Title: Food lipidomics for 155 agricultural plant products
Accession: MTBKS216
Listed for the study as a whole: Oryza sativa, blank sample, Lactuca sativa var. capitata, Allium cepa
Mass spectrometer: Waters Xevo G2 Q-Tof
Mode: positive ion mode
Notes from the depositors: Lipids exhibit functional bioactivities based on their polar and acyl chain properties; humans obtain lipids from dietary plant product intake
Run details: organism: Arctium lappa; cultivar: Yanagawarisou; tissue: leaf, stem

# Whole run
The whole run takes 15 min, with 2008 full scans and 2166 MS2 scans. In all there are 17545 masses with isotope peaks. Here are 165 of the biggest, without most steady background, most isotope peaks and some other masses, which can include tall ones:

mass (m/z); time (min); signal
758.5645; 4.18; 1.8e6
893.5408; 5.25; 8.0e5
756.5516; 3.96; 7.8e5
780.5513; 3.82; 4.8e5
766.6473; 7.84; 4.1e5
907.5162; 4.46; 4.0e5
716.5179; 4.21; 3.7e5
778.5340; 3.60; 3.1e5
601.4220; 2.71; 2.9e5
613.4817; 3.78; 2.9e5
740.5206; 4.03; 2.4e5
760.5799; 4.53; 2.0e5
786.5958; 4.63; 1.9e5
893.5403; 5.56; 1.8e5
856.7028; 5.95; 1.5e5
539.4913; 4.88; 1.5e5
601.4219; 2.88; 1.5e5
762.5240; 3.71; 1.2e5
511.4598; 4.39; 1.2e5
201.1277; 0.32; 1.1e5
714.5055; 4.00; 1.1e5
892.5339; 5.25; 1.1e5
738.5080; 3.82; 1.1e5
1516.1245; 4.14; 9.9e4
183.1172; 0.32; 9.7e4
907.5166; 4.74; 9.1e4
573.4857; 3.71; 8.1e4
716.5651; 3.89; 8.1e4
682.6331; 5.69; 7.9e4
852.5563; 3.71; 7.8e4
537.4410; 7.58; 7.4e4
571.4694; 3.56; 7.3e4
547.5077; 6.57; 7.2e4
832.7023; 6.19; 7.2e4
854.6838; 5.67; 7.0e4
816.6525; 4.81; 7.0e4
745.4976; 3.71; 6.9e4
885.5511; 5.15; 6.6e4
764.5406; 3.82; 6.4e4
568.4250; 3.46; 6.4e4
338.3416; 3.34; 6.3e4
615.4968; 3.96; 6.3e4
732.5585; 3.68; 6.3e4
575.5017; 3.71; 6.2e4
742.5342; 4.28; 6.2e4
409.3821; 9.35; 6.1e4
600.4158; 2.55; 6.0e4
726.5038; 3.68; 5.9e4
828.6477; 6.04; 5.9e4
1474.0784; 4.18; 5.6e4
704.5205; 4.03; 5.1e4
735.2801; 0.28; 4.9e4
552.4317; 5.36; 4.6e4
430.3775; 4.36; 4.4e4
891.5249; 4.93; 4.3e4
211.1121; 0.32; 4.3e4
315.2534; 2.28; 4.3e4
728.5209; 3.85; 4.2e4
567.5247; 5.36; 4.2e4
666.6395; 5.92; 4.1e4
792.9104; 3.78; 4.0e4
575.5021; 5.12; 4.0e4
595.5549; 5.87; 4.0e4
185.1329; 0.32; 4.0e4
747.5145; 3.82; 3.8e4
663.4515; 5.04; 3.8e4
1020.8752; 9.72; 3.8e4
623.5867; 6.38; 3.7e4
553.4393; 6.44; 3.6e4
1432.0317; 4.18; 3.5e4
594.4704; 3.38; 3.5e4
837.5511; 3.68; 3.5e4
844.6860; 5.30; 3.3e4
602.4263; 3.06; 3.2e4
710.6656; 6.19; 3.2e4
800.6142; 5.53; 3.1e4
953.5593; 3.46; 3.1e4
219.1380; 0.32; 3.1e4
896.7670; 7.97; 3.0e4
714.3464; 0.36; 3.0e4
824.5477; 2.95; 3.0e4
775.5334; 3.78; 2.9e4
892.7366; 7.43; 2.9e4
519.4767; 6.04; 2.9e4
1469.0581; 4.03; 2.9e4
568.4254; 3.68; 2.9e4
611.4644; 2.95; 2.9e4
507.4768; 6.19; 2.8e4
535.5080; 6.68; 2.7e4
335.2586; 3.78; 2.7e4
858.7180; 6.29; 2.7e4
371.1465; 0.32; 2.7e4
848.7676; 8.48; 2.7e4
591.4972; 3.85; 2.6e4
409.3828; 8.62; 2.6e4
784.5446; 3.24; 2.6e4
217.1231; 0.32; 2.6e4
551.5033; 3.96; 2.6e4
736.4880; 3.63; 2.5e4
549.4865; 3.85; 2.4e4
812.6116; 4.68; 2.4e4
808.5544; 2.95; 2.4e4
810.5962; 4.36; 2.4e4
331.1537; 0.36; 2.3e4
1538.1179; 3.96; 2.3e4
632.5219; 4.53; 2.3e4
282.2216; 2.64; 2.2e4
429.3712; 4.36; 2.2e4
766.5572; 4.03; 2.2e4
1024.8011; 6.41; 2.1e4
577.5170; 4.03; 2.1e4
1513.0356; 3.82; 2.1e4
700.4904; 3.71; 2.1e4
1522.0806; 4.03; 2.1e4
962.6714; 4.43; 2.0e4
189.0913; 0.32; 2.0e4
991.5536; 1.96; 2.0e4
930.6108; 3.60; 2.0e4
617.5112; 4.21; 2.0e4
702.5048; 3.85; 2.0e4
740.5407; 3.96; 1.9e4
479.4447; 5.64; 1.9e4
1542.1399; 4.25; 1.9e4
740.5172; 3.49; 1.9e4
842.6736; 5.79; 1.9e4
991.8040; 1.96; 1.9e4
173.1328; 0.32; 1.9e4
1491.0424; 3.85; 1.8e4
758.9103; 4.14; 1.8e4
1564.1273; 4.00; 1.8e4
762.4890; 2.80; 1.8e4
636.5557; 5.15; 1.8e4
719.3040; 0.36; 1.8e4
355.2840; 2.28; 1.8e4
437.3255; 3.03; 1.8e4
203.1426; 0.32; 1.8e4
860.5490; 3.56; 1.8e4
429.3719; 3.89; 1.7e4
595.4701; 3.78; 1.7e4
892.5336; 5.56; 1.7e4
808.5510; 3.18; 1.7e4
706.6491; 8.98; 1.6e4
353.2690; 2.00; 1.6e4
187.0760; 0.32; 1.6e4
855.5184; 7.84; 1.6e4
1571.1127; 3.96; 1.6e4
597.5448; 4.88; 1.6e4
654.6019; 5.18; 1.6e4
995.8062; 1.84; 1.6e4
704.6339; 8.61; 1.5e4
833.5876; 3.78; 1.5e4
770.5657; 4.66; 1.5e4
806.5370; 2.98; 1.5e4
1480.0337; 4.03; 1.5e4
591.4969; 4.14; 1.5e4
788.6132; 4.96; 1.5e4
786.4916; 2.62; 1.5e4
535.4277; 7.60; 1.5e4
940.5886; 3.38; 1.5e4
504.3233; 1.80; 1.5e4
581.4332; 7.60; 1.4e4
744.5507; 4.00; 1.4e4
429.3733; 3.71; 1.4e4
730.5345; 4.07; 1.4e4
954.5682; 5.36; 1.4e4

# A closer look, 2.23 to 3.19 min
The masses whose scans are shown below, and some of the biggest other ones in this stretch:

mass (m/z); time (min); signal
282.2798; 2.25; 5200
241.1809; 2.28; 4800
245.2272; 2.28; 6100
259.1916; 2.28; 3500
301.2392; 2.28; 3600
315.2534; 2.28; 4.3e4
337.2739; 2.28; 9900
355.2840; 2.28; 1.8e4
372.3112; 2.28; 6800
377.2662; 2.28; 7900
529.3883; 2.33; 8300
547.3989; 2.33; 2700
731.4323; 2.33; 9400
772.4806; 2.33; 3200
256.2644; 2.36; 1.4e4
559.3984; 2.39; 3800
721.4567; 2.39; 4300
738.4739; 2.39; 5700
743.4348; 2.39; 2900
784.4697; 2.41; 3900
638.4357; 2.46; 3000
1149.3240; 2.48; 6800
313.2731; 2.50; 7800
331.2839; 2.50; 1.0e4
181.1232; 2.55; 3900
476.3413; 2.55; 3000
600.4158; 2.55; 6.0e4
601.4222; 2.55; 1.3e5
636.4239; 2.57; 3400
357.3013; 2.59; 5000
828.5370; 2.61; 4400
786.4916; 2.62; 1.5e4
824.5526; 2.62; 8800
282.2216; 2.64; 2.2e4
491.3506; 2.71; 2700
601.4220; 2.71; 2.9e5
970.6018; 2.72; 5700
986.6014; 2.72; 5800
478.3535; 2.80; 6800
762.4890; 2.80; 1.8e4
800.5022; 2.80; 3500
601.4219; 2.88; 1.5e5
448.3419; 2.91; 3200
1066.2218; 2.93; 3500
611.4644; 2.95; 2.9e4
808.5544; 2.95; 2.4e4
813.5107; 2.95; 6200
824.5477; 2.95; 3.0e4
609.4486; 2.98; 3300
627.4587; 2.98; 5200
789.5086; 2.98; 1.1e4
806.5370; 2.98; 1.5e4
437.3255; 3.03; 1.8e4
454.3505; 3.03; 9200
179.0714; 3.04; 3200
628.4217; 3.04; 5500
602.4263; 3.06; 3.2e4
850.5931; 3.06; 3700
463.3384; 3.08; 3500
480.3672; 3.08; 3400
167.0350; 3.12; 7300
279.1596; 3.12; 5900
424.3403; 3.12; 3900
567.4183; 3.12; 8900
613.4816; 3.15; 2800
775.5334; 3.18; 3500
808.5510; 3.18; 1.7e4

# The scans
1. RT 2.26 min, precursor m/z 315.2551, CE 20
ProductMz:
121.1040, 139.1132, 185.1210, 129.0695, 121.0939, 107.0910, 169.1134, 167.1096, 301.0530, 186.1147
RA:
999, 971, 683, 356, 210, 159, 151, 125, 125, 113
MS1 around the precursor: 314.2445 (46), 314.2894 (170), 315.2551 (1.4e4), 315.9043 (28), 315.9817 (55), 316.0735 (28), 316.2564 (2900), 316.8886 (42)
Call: Composition C18H35O4+; not identified further. Much of the strong signal is not assigned to this ion.

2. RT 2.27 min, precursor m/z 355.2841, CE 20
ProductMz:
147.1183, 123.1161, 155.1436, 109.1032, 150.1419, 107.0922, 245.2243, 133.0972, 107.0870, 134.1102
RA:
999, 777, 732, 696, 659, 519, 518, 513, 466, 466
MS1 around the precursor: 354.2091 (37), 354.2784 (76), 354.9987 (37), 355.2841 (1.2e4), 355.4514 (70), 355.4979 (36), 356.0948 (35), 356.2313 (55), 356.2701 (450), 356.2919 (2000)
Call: Ion formula probably C21H39O4+. Much of the strong signal is not assigned to this ion.

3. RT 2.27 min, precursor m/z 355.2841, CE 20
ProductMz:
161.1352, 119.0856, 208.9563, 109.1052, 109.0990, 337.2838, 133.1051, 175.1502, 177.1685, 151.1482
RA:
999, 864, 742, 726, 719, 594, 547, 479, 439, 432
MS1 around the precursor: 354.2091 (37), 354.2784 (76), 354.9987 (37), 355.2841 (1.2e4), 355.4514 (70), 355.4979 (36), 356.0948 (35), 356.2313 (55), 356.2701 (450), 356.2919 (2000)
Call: Ion formula probably C21H39O4+. Much of the strong signal is not assigned to this ion.

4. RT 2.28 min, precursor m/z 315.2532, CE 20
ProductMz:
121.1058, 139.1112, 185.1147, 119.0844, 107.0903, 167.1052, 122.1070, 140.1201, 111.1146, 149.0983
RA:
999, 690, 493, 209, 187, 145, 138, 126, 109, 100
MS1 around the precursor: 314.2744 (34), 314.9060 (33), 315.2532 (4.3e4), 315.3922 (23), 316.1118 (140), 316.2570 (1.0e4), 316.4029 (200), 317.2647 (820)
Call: Composition C18H35O4+; not identified further. Much of the strong signal is not assigned to this ion.

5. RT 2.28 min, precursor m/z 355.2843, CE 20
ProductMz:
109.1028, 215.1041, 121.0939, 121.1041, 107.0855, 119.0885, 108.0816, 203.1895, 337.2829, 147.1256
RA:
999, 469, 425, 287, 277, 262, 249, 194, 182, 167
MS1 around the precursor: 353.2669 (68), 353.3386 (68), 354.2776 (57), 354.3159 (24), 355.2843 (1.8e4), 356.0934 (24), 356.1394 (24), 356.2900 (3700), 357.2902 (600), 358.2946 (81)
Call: Composition C21H39O4+; not identified further. A better scan would help confirm this. Much of the strong signal is not assigned to this ion.

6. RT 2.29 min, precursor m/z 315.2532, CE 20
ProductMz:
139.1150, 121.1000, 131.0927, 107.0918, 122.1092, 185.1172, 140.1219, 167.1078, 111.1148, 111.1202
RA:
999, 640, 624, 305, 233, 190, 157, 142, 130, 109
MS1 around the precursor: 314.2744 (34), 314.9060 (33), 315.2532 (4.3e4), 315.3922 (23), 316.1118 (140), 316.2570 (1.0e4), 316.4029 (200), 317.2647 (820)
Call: Ion C18H35O4+, likely [M+H]+ of C18H34O4; structure open. Much of the strong signal is not assigned to this ion.

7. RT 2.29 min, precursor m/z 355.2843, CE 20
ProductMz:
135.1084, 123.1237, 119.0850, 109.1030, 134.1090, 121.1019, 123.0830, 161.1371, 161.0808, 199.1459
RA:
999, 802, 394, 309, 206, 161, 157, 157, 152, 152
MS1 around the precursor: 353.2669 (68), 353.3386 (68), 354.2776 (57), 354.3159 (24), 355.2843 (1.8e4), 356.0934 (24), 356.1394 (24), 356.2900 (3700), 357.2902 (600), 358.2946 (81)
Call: Ion formula probably C21H39O4+. Much of the strong signal is not assigned to this ion.

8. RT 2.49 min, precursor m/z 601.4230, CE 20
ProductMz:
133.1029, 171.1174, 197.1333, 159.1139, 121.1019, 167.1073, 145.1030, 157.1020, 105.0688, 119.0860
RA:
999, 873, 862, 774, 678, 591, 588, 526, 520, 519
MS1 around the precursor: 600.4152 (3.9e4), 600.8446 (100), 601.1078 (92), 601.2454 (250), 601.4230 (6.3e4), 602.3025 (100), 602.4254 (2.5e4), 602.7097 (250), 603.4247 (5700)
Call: Composition C40H57O4+; not identified further. Likely class: Prenol lipids.
Peaks: m/z 105.0688 C8H9+ | m/z 119.0860 C9H11+ | m/z 121.1019 C9H13+ | m/z 133.1029 C10H13+ | m/z 145.1030 C11H13+ | m/z 157.1020 C12H13+ | m/z 167.1073 C10H15O2+ | m/z 171.1174 C13H15+ | m/z 197.1333 C15H17+

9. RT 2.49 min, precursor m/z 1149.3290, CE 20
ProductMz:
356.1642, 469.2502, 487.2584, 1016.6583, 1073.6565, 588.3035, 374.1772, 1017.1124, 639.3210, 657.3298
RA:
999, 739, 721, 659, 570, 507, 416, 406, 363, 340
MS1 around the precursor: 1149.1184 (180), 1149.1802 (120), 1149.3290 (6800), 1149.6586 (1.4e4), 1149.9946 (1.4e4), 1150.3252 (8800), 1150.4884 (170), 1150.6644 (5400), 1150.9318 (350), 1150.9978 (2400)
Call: Likely multiply charged ion. This ion alone may not settle the call. The spectrum may be mixed.

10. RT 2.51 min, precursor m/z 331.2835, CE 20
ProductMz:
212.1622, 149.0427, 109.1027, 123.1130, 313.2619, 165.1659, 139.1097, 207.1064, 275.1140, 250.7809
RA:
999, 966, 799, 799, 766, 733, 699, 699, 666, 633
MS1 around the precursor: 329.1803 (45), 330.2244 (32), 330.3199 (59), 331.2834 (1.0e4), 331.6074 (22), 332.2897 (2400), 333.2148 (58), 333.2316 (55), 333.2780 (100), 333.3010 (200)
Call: Ion formula probably C19H39O4+. This ion alone may not settle the call. Much of the strong signal is not assigned to this ion.

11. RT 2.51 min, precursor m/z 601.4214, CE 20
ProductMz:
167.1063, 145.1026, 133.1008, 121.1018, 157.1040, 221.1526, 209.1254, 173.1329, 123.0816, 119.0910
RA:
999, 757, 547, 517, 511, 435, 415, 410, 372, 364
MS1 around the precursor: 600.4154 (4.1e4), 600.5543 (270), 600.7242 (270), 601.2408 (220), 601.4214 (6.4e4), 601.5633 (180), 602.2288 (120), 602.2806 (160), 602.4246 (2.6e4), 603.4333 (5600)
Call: Composition C40H57O4+; not identified further. Likely class: Prenol lipids.
Peaks: m/z 121.1018 C9H13+ | m/z 123.0816 C8H11O+ | m/z 133.1008 C10H13+ | m/z 145.1026 C11H13+ | m/z 167.1063 C10H15O2+ | m/z 173.1329 C13H17+ | m/z 221.1526 C14H21O2+

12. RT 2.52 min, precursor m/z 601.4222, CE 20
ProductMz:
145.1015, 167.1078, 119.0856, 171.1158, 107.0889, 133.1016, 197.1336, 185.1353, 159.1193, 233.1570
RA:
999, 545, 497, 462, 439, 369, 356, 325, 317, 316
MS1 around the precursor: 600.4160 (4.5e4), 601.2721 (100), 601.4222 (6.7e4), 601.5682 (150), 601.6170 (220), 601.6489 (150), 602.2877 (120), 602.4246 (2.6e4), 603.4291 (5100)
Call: Composition C40H57O4+; not identified further. Likely class: Prenol lipids.
Peaks: m/z 119.0856 C9H11+ | m/z 133.1016 C10H13+ | m/z 145.1015 C11H13+ | m/z 167.1078 C10H15O2+ | m/z 171.1158 C13H15+ | m/z 197.1336 C15H17+

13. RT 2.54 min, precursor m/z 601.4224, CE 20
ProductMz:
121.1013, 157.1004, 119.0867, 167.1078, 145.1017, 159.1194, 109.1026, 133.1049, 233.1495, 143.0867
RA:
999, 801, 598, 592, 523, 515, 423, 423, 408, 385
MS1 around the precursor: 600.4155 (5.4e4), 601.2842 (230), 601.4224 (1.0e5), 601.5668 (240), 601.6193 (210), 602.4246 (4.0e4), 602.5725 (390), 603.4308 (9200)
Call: Composition C40H57O4+; not identified further. Likely class: Prenol lipids.
Peaks: m/z 109.1026 C8H13+ | m/z 119.0867 C9H11+ | m/z 121.1013 C9H13+ | m/z 143.0867 C11H11+ | m/z 145.1017 C11H13+ | m/z 157.1004 C12H13+ | m/z 167.1078 C10H15O2+

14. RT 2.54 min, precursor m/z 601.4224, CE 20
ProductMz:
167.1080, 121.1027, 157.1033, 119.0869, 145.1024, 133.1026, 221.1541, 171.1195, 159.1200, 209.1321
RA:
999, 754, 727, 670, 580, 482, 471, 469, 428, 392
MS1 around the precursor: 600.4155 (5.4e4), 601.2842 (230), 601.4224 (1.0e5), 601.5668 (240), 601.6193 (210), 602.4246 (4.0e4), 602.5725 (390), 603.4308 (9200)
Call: Composition C40H57O4+; not identified further. Likely class: Prenol lipids.
Peaks: m/z 119.0869 C9H11+ | m/z 121.1027 C9H13+ | m/z 133.1026 C10H13+ | m/z 145.1024 C11H13+ | m/z 167.1080 C10H15O2+ | m/z 209.1321 C16H17+ | m/z 221.1541 C14H21O2+

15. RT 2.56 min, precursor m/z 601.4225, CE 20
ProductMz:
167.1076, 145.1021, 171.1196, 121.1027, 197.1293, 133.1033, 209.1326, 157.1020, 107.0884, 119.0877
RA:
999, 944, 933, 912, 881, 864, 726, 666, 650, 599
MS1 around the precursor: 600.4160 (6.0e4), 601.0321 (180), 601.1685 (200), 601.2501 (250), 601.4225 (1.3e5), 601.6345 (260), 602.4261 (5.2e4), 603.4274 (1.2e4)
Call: Composition C40H57O4+; not identified further. Likely class: Prenol lipids.
Peaks: m/z 121.1027 C9H13+ | m/z 145.1021 C11H13+ | m/z 157.1020 C12H13+ | m/z 167.1076 C10H15O2+ | m/z 209.1326 C16H17+

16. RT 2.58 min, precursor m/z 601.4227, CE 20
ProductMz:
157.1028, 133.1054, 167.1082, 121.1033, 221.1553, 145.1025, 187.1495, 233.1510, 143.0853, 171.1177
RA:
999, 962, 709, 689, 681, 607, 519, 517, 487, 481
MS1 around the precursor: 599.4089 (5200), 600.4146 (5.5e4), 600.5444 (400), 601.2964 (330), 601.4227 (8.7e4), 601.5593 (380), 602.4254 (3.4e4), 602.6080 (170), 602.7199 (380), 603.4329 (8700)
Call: Composition C40H57O4+; not identified further. Likely class: Prenol lipids.
Peaks: m/z 143.0853 C11H11+ | m/z 145.1025 C11H13+ | m/z 157.1028 C12H13+ | m/z 167.1082 C10H15O2+ | m/z 171.1177 C13H15+ | m/z 187.1495 C14H19+ | m/z 221.1553 C14H21O2+ | m/z 233.1510 C15H21O2+

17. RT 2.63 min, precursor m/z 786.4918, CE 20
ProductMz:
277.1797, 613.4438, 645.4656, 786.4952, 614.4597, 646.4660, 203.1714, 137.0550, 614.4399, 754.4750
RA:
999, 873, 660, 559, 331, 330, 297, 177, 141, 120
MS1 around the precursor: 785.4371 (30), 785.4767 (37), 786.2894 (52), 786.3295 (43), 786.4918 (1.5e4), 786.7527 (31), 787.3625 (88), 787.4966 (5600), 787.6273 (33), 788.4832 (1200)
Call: Ion formula probably C41H73NO11P+.
Peaks: m/z 277.1797 C17H25O3+ | m/z 786.4952 C41H73NO11P+ (precursor)
Ranked candidates for C41H72NO11P [M+H]+: CCCCCC=CCC=CCCCCCCCC(=O)OC(COC(=O)CC=CCC1C(O)CC(O)C1C=CC(O)CCCCC)COP(=O)(O)OCCN 0.06 | CCCCCCC=CCCCCCCCC(=O)OCC(COP(=O)(O)OCCN)OC(=O)CCCC=CCC1C(O)CC(=O)C1C=CC(O)CCCCC 0.04 | CCCCCC=CCC=CCCCCCCCC(=O)OCC(COP(=O)(O)OCCN)OC(=O)CC=CCC1C(O)CC(O)C1C=CC(O)CCCCC 0.04 | CCC=CCC(O)C=CC1C2CC(OO2)C1CC=CCCCC(=O)OC(COC(=O)CCCCCCCCCCCCCCC)COP(=O)(O)OCCN 0.04 | not listed 0.82

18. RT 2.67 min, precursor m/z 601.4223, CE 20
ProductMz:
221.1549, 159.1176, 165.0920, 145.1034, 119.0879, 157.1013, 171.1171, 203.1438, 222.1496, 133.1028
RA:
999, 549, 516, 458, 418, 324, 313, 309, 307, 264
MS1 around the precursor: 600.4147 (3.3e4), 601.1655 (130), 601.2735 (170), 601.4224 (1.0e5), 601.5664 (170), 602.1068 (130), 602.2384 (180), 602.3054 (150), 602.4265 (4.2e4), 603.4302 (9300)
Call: Composition C40H57O4+; not identified further. Likely class: Prenol lipids.
Peaks: m/z 133.1028 C10H13+ | m/z 157.1013 C12H13+ | m/z 159.1176 C12H15+ | m/z 165.0920 C10H13O2+ | m/z 171.1171 C13H15+ | m/z 203.1438 C14H19O+ | m/z 221.1549 C14H21O2+

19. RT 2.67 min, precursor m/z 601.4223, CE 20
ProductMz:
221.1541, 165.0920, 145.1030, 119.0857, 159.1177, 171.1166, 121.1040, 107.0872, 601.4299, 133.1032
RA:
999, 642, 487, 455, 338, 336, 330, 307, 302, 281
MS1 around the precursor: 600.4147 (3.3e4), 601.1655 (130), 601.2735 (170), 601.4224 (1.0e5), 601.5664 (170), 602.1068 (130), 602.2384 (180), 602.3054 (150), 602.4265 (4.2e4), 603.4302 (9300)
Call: Composition C40H57O4+; not identified further. Likely class: Prenol lipids.
Peaks: m/z 107.0872 C8H11+ | m/z 119.0857 C9H11+ | m/z 145.1030 C11H13+ | m/z 159.1177 C12H15+ | m/z 165.0920 C10H13O2+ | m/z 171.1166 C13H15+ | m/z 221.1541 C14H21O2+ | m/z 601.4299 C40H57O4+ (precursor)

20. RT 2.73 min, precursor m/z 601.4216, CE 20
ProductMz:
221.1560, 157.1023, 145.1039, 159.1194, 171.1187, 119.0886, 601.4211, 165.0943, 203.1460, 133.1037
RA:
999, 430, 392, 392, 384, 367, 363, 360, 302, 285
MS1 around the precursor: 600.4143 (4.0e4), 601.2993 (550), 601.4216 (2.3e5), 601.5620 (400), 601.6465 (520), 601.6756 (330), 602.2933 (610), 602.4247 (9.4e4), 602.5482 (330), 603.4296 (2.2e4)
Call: Composition C40H57O4+; not identified further. Likely class: Prenol lipids.
Peaks: m/z 157.1023 C12H13+ | m/z 171.1187 C13H15+ | m/z 221.1560 C14H21O2+ | m/z 601.4211 C40H57O4+ (precursor)

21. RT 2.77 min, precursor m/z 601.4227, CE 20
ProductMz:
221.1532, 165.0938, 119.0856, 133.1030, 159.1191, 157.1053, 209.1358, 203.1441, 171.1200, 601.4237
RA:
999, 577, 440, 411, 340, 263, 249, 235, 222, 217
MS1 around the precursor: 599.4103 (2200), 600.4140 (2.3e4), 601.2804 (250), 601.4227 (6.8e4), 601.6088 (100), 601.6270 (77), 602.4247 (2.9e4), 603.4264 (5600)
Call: Composition C40H57O4+; not identified further. Likely class: Prenol lipids.
Peaks: m/z 119.0856 C9H11+ | m/z 133.1030 C10H13+ | m/z 203.1441 C14H19O+ | m/z 221.1532 C14H21O2+ | m/z 601.4237 C40H57O4+ (precursor)

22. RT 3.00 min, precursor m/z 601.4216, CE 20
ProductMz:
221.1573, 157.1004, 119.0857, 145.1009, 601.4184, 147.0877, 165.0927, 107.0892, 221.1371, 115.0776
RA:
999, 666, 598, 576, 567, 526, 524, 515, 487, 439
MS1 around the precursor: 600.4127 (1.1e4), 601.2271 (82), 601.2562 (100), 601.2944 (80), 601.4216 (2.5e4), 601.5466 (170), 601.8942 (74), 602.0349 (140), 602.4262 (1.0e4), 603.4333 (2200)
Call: Ion formula probably C40H57O4+. Much of the strong signal is not assigned to this ion.

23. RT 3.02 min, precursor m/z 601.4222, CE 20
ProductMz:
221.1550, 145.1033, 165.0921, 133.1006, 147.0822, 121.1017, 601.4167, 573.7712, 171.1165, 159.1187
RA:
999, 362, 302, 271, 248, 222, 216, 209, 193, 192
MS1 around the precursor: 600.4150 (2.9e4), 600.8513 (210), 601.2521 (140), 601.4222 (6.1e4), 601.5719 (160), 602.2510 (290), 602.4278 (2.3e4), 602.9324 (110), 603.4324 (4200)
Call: Ion formula probably C40H57O4+.
Peaks: m/z 121.1017 C9H13+ | m/z 133.1006 C10H13+ | m/z 147.0822 C10H11O+ | m/z 159.1187 C12H15+ | m/z 165.0921 C10H13O2+ | m/z 171.1165 C13H15+ | m/z 221.1550 C14H21O2+

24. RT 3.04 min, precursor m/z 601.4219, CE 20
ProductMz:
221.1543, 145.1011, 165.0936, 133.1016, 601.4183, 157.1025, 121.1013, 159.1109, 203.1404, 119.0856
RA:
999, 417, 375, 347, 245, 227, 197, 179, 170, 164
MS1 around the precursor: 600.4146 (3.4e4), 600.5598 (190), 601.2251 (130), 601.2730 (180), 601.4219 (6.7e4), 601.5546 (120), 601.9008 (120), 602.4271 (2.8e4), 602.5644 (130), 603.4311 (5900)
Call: Ion formula probably C40H57O4+.
Peaks: m/z 119.0856 C9H11+ | m/z 121.1013 C9H13+ | m/z 133.1016 C10H13+ | m/z 145.1011 C11H13+ | m/z 157.1025 C12H13+ | m/z 221.1543 C14H21O2+ | m/z 601.4183 C40H57O4+ (precursor)

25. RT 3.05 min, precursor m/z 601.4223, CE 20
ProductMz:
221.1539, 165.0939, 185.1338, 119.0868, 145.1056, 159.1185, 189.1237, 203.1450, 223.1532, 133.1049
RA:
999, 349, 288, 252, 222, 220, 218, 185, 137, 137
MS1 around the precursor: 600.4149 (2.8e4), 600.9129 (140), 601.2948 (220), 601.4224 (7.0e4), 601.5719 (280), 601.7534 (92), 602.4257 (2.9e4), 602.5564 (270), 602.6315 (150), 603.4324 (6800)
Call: Composition C40H57O4+; not identified further. Likely class: Prenol lipids. A better scan would help confirm this.
Peaks: m/z 119.0868 C9H11+ | m/z 159.1185 C12H15+ | m/z 185.1338 C14H17+ | m/z 203.1450 C14H19O+ | m/z 221.1539 C14H21O2+

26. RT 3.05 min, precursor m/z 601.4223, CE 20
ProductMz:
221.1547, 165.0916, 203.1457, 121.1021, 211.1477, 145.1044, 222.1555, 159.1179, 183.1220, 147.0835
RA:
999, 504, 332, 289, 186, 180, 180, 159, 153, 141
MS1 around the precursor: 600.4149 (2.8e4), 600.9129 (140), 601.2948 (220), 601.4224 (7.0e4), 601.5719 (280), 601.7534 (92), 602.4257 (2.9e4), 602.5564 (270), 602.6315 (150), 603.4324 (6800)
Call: Composition C40H57O4+; not identified further. Likely class: Prenol lipids. A better scan would help confirm this.
Peaks: m/z 121.1021 C9H13+ | m/z 159.1179 C12H15+ | m/z 165.0916 C10H13O2+ | m/z 211.1477 C16H19+ | m/z 221.1547 C14H21O2+

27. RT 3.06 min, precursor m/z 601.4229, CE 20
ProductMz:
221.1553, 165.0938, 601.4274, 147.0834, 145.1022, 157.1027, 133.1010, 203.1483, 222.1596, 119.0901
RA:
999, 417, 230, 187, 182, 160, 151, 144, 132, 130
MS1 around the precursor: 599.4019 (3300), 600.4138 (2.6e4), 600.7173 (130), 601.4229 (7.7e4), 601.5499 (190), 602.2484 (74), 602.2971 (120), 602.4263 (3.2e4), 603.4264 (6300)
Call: Composition C40H57O4+; not identified further. Likely class: Prenol lipids. A better scan would help confirm this.
Peaks: m/z 133.1010 C10H13+ | m/z 145.1022 C11H13+ | m/z 157.1027 C12H13+ | m/z 221.1553 C14H21O2+ | m/z 601.4274 C40H57O4+ (precursor)

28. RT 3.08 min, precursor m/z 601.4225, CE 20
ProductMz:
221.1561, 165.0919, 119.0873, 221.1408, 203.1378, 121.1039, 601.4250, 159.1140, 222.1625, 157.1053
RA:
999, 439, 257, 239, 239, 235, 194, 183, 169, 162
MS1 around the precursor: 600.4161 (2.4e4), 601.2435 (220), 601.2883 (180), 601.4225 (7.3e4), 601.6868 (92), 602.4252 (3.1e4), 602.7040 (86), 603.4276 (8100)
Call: Composition C40H57O4+; not identified further. Likely class: Prenol lipids. A better scan would help confirm this.
Peaks: m/z 119.0873 C9H11+ | m/z 165.0919 C10H13O2+ | m/z 221.1561 C14H21O2+ | m/z 601.4250 C40H57O4+ (precursor)

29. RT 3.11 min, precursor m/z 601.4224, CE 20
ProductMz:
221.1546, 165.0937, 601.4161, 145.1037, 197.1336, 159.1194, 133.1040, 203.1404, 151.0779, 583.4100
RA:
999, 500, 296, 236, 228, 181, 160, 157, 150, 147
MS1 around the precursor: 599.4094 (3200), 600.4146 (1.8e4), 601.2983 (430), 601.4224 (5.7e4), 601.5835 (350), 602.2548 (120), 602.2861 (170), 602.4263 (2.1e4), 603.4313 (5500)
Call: Composition C40H57O4+; not identified further. Likely class: Prenol lipids. A better scan would help confirm this.
Peaks: m/z 197.1336 C15H17+ | m/z 221.1546 C14H21O2+ | m/z 583.4100 C40H55O3+ (loss of H2O)

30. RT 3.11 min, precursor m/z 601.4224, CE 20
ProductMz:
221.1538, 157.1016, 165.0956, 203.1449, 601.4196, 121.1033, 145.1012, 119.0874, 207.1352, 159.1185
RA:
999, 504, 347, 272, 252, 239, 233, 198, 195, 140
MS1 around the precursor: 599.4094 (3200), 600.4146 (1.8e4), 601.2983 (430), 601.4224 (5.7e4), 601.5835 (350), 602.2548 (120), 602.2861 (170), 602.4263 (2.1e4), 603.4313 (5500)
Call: Ion formula probably C40H57O4+. Likely class: Prenol lipids.
Peaks: m/z 145.1012 C11H13+ | m/z 157.1016 C12H13+ | m/z 159.1185 C12H15+ | m/z 203.1449 C14H19O+ | m/z 221.1538 C14H21O2+ | m/z 601.4196 C40H57O4+ (precursor)

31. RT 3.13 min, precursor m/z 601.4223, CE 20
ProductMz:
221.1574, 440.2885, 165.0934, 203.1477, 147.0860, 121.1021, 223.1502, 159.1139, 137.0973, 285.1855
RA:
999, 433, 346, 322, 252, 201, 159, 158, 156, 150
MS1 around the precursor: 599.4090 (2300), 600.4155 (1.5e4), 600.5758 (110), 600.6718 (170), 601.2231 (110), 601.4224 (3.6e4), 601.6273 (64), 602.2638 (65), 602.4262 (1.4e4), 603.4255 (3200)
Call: Composition C40H57O4+; not identified further. A better scan would help confirm this. Much of the strong signal is not assigned to this ion.

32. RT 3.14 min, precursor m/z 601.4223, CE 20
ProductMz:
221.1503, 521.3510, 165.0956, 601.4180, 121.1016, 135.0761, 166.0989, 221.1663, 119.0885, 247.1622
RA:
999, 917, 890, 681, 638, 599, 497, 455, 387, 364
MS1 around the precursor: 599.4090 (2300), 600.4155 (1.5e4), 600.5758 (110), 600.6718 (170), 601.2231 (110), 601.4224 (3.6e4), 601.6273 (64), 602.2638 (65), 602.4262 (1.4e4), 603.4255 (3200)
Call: Composition C40H57O4+; not identified further. A better scan would help confirm this. Much of the strong signal is not assigned to this ion.

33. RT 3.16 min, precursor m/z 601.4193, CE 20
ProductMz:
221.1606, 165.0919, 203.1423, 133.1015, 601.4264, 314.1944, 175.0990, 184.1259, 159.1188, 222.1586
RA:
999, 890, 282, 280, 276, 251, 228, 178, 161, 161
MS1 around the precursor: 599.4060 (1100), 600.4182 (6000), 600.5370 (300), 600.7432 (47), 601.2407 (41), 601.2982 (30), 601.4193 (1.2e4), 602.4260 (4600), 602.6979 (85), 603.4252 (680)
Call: Composition C40H57O4+; not identified further. A better scan would help confirm this. Much of the strong signal is not assigned to this ion.

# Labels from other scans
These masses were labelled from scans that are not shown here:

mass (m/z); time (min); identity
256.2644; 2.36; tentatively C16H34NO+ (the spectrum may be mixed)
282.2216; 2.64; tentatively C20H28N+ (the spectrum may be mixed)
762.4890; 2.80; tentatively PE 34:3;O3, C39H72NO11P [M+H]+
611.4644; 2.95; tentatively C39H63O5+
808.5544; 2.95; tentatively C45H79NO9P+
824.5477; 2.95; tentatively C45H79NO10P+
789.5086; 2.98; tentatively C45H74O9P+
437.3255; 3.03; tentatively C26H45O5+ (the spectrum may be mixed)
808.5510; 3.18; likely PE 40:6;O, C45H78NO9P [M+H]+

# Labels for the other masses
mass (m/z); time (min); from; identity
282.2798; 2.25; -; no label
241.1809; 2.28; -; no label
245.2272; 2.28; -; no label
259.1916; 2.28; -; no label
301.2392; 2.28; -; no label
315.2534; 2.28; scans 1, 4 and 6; probably C18H34O4 [M+H]+ (the spectrum may be mixed)
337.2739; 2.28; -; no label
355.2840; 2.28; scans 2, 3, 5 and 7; tentatively C21H39O4+ (the spectrum may be mixed), which with 377.2662 and 372.3112 fits [M+H]+ of C21H38O4
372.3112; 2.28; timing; probably [M+NH4]+ of the molecule that gives 355.2840 (tentatively C21H38O4)
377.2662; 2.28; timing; probably [M+Na]+ of the molecule that gives 355.2840 (tentatively C21H38O4)
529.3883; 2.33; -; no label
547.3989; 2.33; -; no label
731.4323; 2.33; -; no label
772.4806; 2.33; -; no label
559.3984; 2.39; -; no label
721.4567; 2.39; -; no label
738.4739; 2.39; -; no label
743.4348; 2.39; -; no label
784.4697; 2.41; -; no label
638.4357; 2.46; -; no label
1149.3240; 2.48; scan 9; probably a multiply charged ion
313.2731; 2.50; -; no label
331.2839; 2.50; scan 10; tentatively C19H39O4+ (the spectrum may be mixed)
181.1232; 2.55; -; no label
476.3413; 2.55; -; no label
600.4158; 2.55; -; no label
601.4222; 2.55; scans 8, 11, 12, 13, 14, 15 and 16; C40H57O4+
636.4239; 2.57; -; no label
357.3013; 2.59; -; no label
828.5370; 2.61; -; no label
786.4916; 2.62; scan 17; tentatively C41H73NO11P+
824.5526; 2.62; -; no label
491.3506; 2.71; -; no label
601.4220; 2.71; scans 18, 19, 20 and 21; C40H57O4+
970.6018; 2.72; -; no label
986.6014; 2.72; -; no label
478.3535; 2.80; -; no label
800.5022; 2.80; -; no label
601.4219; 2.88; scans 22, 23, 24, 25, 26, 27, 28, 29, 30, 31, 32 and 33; tentatively C40H57O4+ (the spectrum may be mixed)
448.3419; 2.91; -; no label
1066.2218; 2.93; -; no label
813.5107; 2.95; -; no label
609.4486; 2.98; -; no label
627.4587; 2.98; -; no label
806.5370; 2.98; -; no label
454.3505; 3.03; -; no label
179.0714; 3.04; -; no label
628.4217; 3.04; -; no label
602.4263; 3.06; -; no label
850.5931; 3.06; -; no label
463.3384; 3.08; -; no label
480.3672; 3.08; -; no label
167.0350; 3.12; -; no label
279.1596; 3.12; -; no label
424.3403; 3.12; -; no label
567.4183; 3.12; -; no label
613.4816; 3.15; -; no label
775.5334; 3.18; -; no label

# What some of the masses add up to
- At 2.28 min, 3 masses probably come from one molecule, C21H38O4: 355.2840 [M+H]+, 377.2662 [M+Na]+ and 372.3112 [M+NH4]+.